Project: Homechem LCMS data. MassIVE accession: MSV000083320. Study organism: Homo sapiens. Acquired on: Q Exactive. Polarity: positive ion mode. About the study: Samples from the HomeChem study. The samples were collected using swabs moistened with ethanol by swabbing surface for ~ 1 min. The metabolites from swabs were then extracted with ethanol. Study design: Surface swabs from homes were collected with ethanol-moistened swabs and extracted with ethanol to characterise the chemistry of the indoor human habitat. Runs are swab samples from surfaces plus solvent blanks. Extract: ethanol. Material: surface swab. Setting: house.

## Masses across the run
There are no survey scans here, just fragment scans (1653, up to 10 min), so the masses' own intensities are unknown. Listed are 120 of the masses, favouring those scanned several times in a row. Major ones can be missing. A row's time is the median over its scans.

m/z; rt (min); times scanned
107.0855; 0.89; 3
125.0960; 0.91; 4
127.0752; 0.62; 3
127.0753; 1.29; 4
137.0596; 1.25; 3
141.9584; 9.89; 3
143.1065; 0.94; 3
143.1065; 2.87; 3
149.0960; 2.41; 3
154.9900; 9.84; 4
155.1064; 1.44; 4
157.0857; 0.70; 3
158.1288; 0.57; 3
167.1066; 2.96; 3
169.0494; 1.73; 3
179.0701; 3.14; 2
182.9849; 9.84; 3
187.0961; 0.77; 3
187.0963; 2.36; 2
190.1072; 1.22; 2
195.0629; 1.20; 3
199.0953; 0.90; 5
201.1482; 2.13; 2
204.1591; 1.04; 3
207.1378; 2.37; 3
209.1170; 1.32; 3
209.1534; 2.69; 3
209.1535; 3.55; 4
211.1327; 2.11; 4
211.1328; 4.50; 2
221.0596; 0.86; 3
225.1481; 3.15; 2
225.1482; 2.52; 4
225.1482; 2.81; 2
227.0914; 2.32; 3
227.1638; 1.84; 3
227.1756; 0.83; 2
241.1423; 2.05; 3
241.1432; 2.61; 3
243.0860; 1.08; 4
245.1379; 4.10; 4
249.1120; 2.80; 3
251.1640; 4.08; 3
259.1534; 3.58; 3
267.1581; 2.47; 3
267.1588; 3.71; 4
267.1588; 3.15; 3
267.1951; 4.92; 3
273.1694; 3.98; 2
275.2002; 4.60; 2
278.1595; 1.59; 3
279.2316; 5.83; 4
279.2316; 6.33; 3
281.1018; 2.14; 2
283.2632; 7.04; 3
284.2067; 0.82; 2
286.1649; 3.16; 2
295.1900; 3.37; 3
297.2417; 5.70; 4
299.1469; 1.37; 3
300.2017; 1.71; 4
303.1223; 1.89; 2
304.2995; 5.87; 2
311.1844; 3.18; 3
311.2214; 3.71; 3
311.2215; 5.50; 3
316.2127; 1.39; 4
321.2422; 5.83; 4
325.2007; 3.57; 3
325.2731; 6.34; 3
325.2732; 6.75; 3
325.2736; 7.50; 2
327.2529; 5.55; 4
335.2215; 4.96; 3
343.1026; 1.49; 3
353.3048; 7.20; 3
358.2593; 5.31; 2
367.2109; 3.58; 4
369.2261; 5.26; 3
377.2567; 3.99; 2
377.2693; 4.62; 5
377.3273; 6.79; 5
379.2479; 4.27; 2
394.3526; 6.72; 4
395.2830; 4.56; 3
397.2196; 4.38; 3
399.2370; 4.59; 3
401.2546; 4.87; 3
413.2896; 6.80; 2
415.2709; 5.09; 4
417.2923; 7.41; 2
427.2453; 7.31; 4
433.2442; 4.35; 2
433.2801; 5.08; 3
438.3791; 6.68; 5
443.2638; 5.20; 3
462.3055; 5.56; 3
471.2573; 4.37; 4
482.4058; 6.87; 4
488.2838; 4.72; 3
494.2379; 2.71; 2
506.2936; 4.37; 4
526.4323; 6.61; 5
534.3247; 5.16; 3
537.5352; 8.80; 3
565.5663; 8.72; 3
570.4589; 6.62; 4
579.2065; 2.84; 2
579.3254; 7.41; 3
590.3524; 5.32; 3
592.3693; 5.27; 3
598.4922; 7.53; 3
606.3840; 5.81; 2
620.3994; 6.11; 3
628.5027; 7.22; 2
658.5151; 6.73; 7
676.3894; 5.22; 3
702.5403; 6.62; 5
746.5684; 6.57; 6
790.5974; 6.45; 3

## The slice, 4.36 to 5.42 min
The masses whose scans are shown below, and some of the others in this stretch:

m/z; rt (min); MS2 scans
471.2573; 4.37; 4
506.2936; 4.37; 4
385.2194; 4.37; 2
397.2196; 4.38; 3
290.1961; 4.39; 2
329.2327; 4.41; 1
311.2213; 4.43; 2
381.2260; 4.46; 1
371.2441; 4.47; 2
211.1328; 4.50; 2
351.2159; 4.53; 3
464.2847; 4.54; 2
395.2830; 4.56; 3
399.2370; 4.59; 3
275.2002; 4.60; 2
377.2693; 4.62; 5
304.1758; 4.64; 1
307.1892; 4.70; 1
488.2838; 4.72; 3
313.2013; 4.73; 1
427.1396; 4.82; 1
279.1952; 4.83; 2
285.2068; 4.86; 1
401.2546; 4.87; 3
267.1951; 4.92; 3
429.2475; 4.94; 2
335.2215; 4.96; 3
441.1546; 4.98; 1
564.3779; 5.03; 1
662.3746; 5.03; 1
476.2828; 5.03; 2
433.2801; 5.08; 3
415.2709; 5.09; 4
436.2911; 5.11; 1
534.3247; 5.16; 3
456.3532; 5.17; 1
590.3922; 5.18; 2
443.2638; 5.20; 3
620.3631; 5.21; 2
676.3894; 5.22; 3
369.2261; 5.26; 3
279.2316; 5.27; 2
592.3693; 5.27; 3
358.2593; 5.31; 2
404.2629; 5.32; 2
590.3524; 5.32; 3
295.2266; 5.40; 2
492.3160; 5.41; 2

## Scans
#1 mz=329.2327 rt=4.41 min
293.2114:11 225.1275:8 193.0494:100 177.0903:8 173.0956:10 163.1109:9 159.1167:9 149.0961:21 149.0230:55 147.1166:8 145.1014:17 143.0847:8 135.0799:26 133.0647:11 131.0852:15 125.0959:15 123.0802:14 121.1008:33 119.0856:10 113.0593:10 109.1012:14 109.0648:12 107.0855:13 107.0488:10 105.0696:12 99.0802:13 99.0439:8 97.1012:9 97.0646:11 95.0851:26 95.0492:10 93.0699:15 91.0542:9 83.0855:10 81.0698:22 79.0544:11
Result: Likely formula C18H32O5 ([M+H]+, ion C18H33O5+). A better scan would help confirm this. (p = 0.80).
Annotated peaks:
  79.0544: C6H7+
  81.0698: C6H9+
  83.0855: C6H11+
  91.0542: C7H7+
  93.0699: C7H9+
  95.0492: C6H7O+
  95.0851: C7H11+
  97.0646: C6H9O+
  97.1012: C7H13+
  99.0439: C5H7O2+
  99.0802: C6H11O+
  105.0696: C8H9+
  107.0488: C7H7O+
  107.0855: C8H11+
  109.0648: C7H9O+
  109.1012: C8H13+
  113.0593: C6H9O2+
  119.0856: C9H11+
  131.0852: C10H11+
  133.0647: C9H9O+
  143.0847: C11H11+
  145.1014: C11H13+
  147.1166: C11H15+
  149.0961: C10H13O+
  159.1167: C12H15+
  163.1109: C11H15O+
  173.0956: C12H13O+
  177.0903: C11H13O2+
  293.2114: C18H29O3+ (2 H2O lost)

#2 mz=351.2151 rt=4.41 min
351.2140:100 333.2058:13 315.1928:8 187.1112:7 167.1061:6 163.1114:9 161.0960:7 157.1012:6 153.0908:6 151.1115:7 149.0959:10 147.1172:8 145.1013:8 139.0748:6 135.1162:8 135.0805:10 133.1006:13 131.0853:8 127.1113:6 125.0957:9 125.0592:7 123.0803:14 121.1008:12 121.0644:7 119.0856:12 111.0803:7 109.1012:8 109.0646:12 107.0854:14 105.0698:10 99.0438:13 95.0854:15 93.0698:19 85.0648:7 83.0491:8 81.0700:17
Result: Best ion formula, uncertain: C18H32NaO5+. (p = 0.58).
Annotated peaks:
  81.0700: C6H9+
  83.0491: C5H7O+
  85.0648: C5H9O+
  93.0698: C7H9+
  95.0854: C7H11+
  99.0438: C5H7O2+
  105.0698: C8H9+
  107.0854: C8H11+
  109.0646: C7H9O+
  109.1012: C8H13+
  111.0803: C7H11O+
  119.0856: C9H11+
  121.0644: C8H9O+
  125.0592: C7H9O2+
  127.1113: C8H15O+
  131.0853: C10H11+
  133.1006: C10H13+
  135.1162: C10H15+
  139.0748: C8H11O2+
  145.1013: C11H13+
  147.1172: C11H15+
  149.0959: C10H13O+
  151.1115: C10H15O+
  153.0908: C9H13O2+
  157.1012: C12H13+
  161.0960: C11H13O+
  163.1114: C11H15O+
  167.1061: C10H15O2+
  187.1112: C13H15O+
  351.2140: C18H32NaO5+ (precursor)

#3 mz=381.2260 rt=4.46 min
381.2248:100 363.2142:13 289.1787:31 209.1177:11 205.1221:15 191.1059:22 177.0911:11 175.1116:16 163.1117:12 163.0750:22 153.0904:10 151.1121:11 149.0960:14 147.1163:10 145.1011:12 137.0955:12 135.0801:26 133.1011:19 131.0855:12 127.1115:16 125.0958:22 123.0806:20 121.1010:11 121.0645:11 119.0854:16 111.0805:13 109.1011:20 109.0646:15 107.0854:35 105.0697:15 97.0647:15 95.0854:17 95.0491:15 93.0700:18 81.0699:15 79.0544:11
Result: Best ion formula, uncertain: C21H33O6+. A better scan would help confirm this. (p = 0.83).
Annotated peaks:
  79.0544: C6H7+
  81.0699: C6H9+
  93.0700: C7H9+
  95.0491: C6H7O+
  95.0854: C7H11+
  97.0647: C6H9O+
  105.0697: C8H9+
  107.0854: C8H11+
  109.0646: C7H9O+
  109.1011: C8H13+
  111.0805: C7H11O+
  119.0854: C9H11+
  121.0645: C8H9O+
  127.1115: C8H15O+
  131.0855: C10H11+
  133.1011: C10H13+
  137.0955: C9H13O+
  145.1011: C11H13+
  147.1163: C11H15+
  149.0960: C10H13O+
  151.1121: C10H15O+
  153.0904: C9H13O2+
  163.0750: C10H11O2+
  163.1117: C11H15O+
  175.1116: C12H15O+
  177.0911: C11H13O2+
  191.1059: C12H15O2+
  205.1221: C13H17O2+
  209.1177: C12H17O3+
  289.1787: C18H25O3+ (C3H8O3 lost)
  381.2248: C21H33O6+ (precursor)

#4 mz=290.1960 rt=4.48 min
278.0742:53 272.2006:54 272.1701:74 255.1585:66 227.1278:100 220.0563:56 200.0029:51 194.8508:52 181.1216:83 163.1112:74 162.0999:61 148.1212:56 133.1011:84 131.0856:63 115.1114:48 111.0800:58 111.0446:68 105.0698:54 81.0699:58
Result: Best ion formula, uncertain: C14H28NO5+. A better scan would help confirm this. (p = 0.69).
Annotated peaks:
  81.0699: C6H9+
  105.0698: C8H9+
  111.0446: C6H7O2+
  111.0800: C7H11O+
  115.1114: C7H15O+
  131.0856: C10H11+
  133.1011: C10H13+
  163.1112: C11H15O+
  181.1216: C11H17O2+
  227.1278: C12H19O4+
  255.1585: C14H23O4+ (H2O + NH3 lost)

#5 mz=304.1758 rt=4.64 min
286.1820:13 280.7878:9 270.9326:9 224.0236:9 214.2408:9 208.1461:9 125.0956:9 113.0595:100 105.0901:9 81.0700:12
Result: [M+NH4]+ of C14H22O6; best candidate, uncertain: C=C(C)C(=O)OCCOCCOCCOC(=O)C(=C)C. A better scan would help confirm this. (p = 0.55).
Annotated peaks:
  81.0700: C6H9+
  105.0901: C5H13O2+
  113.0595: C6H9O2+
Structure candidates for C14H22O6 [M+NH4]+, most likely first:
  C=C(C)C(=O)OCCOCCOCCOC(=O)C(=C)C 0.55
  C=C(C)C(=O)OC(C)OC(C)OC(C)OC(=O)C(=C)C 0.03
  not listed 0.42

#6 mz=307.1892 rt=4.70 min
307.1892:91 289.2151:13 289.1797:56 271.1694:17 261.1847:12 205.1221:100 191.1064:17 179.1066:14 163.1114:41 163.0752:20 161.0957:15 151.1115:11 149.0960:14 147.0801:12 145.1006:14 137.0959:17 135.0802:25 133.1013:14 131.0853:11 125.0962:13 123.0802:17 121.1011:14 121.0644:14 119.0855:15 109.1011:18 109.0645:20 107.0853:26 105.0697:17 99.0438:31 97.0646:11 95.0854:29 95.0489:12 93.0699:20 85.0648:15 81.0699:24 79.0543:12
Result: Tentatively the lipid FA 18:5;O2 (C18H26O4, [M+H]+). (p = 0.64).
Annotated peaks:
  79.0543: C6H7+
  81.0699: C6H9+
  85.0648: C5H9O+
  93.0699: C7H9+
  95.0489: C6H7O+
  95.0854: C7H11+
  97.0646: C6H9O+
  99.0438: C5H7O2+
  105.0697: C8H9+
  107.0853: C8H11+
  109.0645: C7H9O+
  109.1011: C8H13+
  119.0855: C9H11+
  121.0644: C8H9O+
  131.0853: C10H11+
  133.1013: C10H13+
  137.0959: C9H13O+
  145.1006: C11H13+
  147.0801: C10H11O+
  149.0960: C10H13O+
  151.1115: C10H15O+
  161.0957: C11H13O+
  163.0752: C10H11O2+
  163.1114: C11H15O+
  179.1066: C11H15O2+
  191.1064: C12H15O2+
  205.1221: C13H17O2+
  261.1847: C17H25O2+ (CH2O2 lost)
  271.1694: C18H23O2+ (2 H2O lost)
  289.1797: C18H25O3+ (H2O lost)
  307.1892: C18H27O4+ (precursor)

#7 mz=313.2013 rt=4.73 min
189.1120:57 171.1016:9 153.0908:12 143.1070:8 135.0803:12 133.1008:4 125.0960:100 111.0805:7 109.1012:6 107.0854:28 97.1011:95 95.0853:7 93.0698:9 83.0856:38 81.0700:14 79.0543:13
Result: Best ion formula, uncertain: C17H29O5+. (p = 0.88).
Annotated peaks:
  79.0543: C6H7+
  81.0700: C6H9+
  83.0856: C6H11+
  93.0698: C7H9+
  95.0853: C7H11+
  97.1011: C7H13+
  107.0854: C8H11+
  109.1012: C8H13+
  111.0805: C7H11O+
  133.1008: C10H13+
  143.1070: C8H15O2+
  153.0908: C9H13O2+
  171.1016: C9H15O3+
  189.1120: C9H17O4+

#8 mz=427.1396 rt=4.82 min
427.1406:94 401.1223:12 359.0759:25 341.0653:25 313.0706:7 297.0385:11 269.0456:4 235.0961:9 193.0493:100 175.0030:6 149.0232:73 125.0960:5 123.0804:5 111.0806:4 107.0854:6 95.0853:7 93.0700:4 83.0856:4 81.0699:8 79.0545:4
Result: Precursor loses C5H8 to 359.0759. Small ions: 107.0854 C8H11+, 95.0853 C7H11+, 81.0699 C6H9+. Candidate ion formulas, none certain: C23H23O8+, score 0.40. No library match.

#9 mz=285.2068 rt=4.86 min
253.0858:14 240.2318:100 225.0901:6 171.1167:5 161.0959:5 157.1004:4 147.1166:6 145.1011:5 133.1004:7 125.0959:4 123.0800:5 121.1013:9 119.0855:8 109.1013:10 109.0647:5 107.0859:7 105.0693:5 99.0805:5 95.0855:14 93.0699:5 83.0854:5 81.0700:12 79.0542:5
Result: Best ion formula, uncertain: C16H29O4+. This ion alone may not settle the call. Much of the strong signal is not assigned to this ion.

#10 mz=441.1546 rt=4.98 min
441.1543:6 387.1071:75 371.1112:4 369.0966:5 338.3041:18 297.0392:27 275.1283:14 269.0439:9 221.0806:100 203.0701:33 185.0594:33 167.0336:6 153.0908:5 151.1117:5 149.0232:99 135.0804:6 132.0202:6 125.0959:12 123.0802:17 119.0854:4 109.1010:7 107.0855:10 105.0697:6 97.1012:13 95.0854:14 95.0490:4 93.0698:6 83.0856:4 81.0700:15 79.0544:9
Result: Best ion formula, uncertain: C24H25O8+. (p = 0.88).
Annotated peaks:
  79.0544: C6H7+
  81.0700: C6H9+
  83.0856: C6H11+
  93.0698: C7H9+
  95.0490: C6H7O+
  95.0854: C7H11+
  97.1012: C7H13+
  105.0697: C8H9+
  107.0855: C8H11+
  109.1010: C8H13+
  119.0854: C9H11+
  149.0232: C8H5O3+
  151.1117: C10H15O+
  153.0908: C9H13O2+
  167.0336: C8H7O4+
  185.0594: C12H9O2+
  203.0701: C12H11O3+
  221.0806: C12H13O4+
  269.0439: C15H9O5+
  275.1283: C16H19O4+
  297.0392: C16H9O6+
  369.0966: C20H17O7+ (C4H8O lost)
  371.1112: C20H19O7+ (C4H6O lost)
  387.1071: C20H19O8+ (C4H6 lost)
  441.1543: C24H25O8+ (precursor)

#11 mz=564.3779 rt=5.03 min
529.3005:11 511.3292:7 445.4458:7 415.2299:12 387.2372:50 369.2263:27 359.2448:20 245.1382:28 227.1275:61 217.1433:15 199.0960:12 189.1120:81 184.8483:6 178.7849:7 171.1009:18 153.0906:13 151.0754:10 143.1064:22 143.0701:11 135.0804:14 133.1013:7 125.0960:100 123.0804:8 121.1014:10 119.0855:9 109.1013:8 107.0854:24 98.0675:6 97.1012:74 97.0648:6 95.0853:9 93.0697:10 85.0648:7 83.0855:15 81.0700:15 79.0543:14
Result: Small ions: 143.0701 C7H11O3+, 133.1013 C10H13+, 119.0855 C9H11+, 109.1013 C8H13+, 107.0854 C8H11+, 97.1012 C7H13+, 97.0648 C6H9O+, 95.0853 C7H11+, 93.0697 C7H9+, 85.0648 C5H9O+, 83.0855 C6H11+, 81.0700 C6H9+, 79.0543 C6H7+. No confident formula. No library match.

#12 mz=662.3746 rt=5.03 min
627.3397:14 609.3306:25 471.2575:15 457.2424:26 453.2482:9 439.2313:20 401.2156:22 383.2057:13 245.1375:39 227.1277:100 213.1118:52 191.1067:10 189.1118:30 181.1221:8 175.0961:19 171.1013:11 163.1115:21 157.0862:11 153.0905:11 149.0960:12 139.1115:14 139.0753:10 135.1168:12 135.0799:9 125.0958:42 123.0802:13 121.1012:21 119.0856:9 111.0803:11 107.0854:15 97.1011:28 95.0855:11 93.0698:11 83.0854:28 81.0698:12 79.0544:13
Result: Best ion formula, uncertain: C32H56NO13+. (p = 0.78).
Annotated peaks:
  79.0544: C6H7+
  81.0698: C6H9+
  83.0854: C6H11+
  93.0698: C7H9+
  95.0855: C7H11+
  97.1011: C7H13+
  107.0854: C8H11+
  111.0803: C7H11O+
  119.0856: C9H11+
  135.1168: C10H15+
  139.0753: C8H11O2+
  139.1115: C9H15O+
  149.0960: C10H13O+
  153.0905: C9H13O2+
  157.0862: C8H13O3+
  163.1115: C11H15O+
  171.1013: C9H15O3+
  175.0961: C8H15O4+
  181.1221: C11H17O2+
  189.1118: C9H17O4+
  191.1067: C12H15O2+
  213.1118: C11H17O4+
  227.1277: C12H19O4+
  245.1375: C12H21O5+
  383.2057: C20H31O7+
  401.2156: C20H33O8+
  439.2313: C23H35O8+
  453.2482: C24H37O8+
  457.2424: C23H37O9+
  471.2575: C24H39O9+
  627.3397: C32H51O12+ (H2O + NH3 lost)

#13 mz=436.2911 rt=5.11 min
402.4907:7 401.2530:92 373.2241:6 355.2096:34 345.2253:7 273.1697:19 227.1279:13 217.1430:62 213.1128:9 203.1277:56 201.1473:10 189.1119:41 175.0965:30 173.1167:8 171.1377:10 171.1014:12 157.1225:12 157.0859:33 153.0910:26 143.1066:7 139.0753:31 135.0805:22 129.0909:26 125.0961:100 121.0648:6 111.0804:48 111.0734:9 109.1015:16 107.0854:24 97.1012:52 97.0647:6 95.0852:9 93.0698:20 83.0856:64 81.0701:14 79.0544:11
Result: Best ion formula, uncertain: C21H42NO8+.
Annotated peaks:
  79.0544: C6H7+
  81.0701: C6H9+
  83.0856: C6H11+
  93.0698: C7H9+
  95.0852: C7H11+
  97.0647: C6H9O+
  97.1012: C7H13+
  107.0854: C8H11+
  109.1015: C8H13+
  111.0804: C7H11O+
  121.0648: C8H9O+
  129.0909: C7H13O2+
  139.0753: C8H11O2+
  143.1066: C8H15O2+
  153.0910: C9H13O2+
  157.0859: C8H13O3+
  157.1225: C9H17O2+
  171.1014: C9H15O3+
  171.1377: C10H19O2+
  173.1167: C9H17O3+
  175.0965: C8H15O4+
  189.1119: C9H17O4+
  203.1277: C10H19O4+
  213.1128: C11H17O4+
  217.1430: C11H21O4+
  227.1279: C12H19O4+
  273.1697: C14H25O5+
  345.2253: C18H33O6+ (C3H9NO2 lost)
  355.2096: C19H31O6+
  401.2530: C21H37O7+ (H2O + NH3 lost)

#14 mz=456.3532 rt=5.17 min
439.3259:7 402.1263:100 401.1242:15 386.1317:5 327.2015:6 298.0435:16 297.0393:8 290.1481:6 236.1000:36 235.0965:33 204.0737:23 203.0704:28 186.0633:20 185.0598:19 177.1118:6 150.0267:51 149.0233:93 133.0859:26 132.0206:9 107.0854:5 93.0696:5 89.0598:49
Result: The ion is C22H50NO8+. A better scan would help confirm this. Much of the strong signal is not assigned to this ion.

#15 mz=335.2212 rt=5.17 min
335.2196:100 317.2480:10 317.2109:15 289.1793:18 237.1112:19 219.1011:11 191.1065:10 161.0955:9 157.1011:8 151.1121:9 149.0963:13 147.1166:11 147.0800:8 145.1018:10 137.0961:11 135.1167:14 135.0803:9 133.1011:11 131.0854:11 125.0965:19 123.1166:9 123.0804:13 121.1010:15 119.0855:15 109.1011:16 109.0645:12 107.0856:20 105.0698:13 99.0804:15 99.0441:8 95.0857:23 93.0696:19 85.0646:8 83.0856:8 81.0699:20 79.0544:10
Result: The ion is C20H31O4+. A better scan would help confirm this. (p = 0.98).
Annotated peaks:
  79.0544: C6H7+
  81.0699: C6H9+
  83.0856: C6H11+
  85.0646: C5H9O+
  93.0696: C7H9+
  95.0857: C7H11+
  99.0441: C5H7O2+
  99.0804: C6H11O+
  105.0698: C8H9+
  107.0856: C8H11+
  109.0645: C7H9O+
  109.1011: C8H13+
  119.0855: C9H11+
  123.1166: C9H15+
  131.0854: C10H11+
  133.1011: C10H13+
  135.1167: C10H15+
  137.0961: C9H13O+
  145.1018: C11H13+
  147.0800: C10H11O+
  147.1166: C11H15+
  149.0963: C10H13O+
  151.1121: C10H15O+
  157.1011: C12H13+
  161.0955: C11H13O+
  191.1065: C12H15O2+
  219.1011: C13H15O3+
  237.1112: C13H17O4+ (C7H14 lost)
  289.1793: C18H25O3+ (C2H6O lost)
  317.2109: C20H29O3+ (H2O lost)
  335.2196: C20H31O4+ (precursor)

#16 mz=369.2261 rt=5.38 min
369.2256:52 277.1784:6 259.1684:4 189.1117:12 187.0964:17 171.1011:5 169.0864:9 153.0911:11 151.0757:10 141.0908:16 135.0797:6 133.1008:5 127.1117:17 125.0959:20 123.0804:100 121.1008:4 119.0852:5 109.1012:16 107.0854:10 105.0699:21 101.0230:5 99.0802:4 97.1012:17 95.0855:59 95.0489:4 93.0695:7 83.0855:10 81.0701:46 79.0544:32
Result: Best ion formula, uncertain: C20H33O6+. This ion alone may not settle the call. (p = 0.88).
Annotated peaks:
  79.0544: C6H7+
  81.0701: C6H9+
  83.0855: C6H11+
  93.0695: C7H9+
  95.0489: C6H7O+
  95.0855: C7H11+
  97.1012: C7H13+
  99.0802: C6H11O+
  101.0230: C4H5O3+
  105.0699: C8H9+
  107.0854: C8H11+
  109.1012: C8H13+
  119.0852: C9H11+
  127.1117: C8H15O+
  133.1008: C10H13+
  141.0908: C8H13O2+
  151.0757: C9H11O2+
  153.0911: C9H13O2+
  169.0864: C9H13O3+
  171.1011: C9H15O3+
  187.0964: C9H15O4+
  189.1117: C9H17O4+
  259.1684: C17H23O2+
  277.1784: C17H25O3+ (C3H8O3 lost)
  369.2256: C20H33O6+ (precursor)

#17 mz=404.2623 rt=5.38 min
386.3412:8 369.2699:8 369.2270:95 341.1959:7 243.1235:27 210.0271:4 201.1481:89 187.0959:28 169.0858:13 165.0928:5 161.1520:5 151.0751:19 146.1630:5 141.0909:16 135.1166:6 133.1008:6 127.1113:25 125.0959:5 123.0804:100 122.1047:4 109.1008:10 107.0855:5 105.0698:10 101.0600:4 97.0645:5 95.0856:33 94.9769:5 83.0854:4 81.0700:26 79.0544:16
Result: Likely formula C20H34O7 ([M+NH4]+, ion C20H38NO7+). (p = 0.80).
Annotated peaks:
  79.0544: C6H7+
  81.0700: C6H9+
  83.0854: C6H11+
  95.0856: C7H11+
  97.0645: C6H9O+
  101.0600: C5H9O2+
  105.0698: C8H9+
  107.0855: C8H11+
  109.1008: C8H13+
  127.1113: C8H15O+
  133.1008: C10H13+
  135.1166: C10H15+
  141.0909: C8H13O2+
  151.0751: C9H11O2+
  169.0858: C9H13O3+
  187.0959: C9H15O4+
  201.1481: C11H21O3+
  243.1235: C12H19O5+
  341.1959: C18H29O6+
  369.2270: C20H33O6+ (H2O + NH3 lost)

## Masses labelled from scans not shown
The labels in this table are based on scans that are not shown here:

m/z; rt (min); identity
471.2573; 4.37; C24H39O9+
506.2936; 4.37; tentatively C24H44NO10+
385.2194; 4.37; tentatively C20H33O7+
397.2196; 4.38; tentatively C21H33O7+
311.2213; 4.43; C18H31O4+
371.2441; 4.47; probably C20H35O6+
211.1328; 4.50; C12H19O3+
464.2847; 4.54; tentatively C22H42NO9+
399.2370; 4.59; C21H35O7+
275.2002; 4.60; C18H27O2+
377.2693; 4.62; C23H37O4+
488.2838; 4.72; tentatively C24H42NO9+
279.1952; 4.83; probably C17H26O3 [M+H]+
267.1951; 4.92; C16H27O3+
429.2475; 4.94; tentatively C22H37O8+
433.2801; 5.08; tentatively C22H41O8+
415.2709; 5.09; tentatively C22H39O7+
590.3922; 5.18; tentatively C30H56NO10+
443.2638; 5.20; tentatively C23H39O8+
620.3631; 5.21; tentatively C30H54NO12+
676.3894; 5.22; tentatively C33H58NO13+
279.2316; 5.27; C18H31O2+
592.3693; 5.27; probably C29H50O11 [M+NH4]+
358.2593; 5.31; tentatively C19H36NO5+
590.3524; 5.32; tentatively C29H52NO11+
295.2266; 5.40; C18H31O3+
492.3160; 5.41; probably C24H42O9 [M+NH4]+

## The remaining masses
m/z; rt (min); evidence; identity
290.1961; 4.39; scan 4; tentatively C14H28NO5+
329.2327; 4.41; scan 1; probably C18H32O5 [M+H]+
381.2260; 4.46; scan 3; tentatively C21H33O6+
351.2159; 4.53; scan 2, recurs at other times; tentatively C18H32NaO5+ (perhaps background, or a peak's tail)
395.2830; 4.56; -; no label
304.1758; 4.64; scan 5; tentatively C=C(C)C(=O)OCCOCCOCCOC(=O)C(=C)C, C14H22O6 [M+NH4]+, usually a lab contaminant
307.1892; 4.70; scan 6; tentatively FA 18:5;O2, C18H26O4 [M+H]+
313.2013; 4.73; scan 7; tentatively C17H29O5+
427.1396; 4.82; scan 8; no label
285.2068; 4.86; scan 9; tentatively C16H29O4+ (the spectrum may be mixed)
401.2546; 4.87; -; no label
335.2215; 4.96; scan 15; probably C20H31O4+
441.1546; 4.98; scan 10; tentatively C24H25O8+
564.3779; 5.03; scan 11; no label
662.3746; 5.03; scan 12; tentatively C32H56NO13+
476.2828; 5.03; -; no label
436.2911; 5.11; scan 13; tentatively C21H42NO8+
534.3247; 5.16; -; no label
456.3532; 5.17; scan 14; probably C22H50NO8+ (the spectrum may be mixed)
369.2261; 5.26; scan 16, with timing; probably [M+H-H2O]+ of the molecule that gives 404.2629 (C20H34O7)
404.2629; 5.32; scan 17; probably C20H34O7 [M+NH4]+

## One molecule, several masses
- At 5.32 min, 2 masses probably come from one molecule, C20H34O7: 404.2629 [M+NH4]+ and 369.2261 [M+H-H2O]+.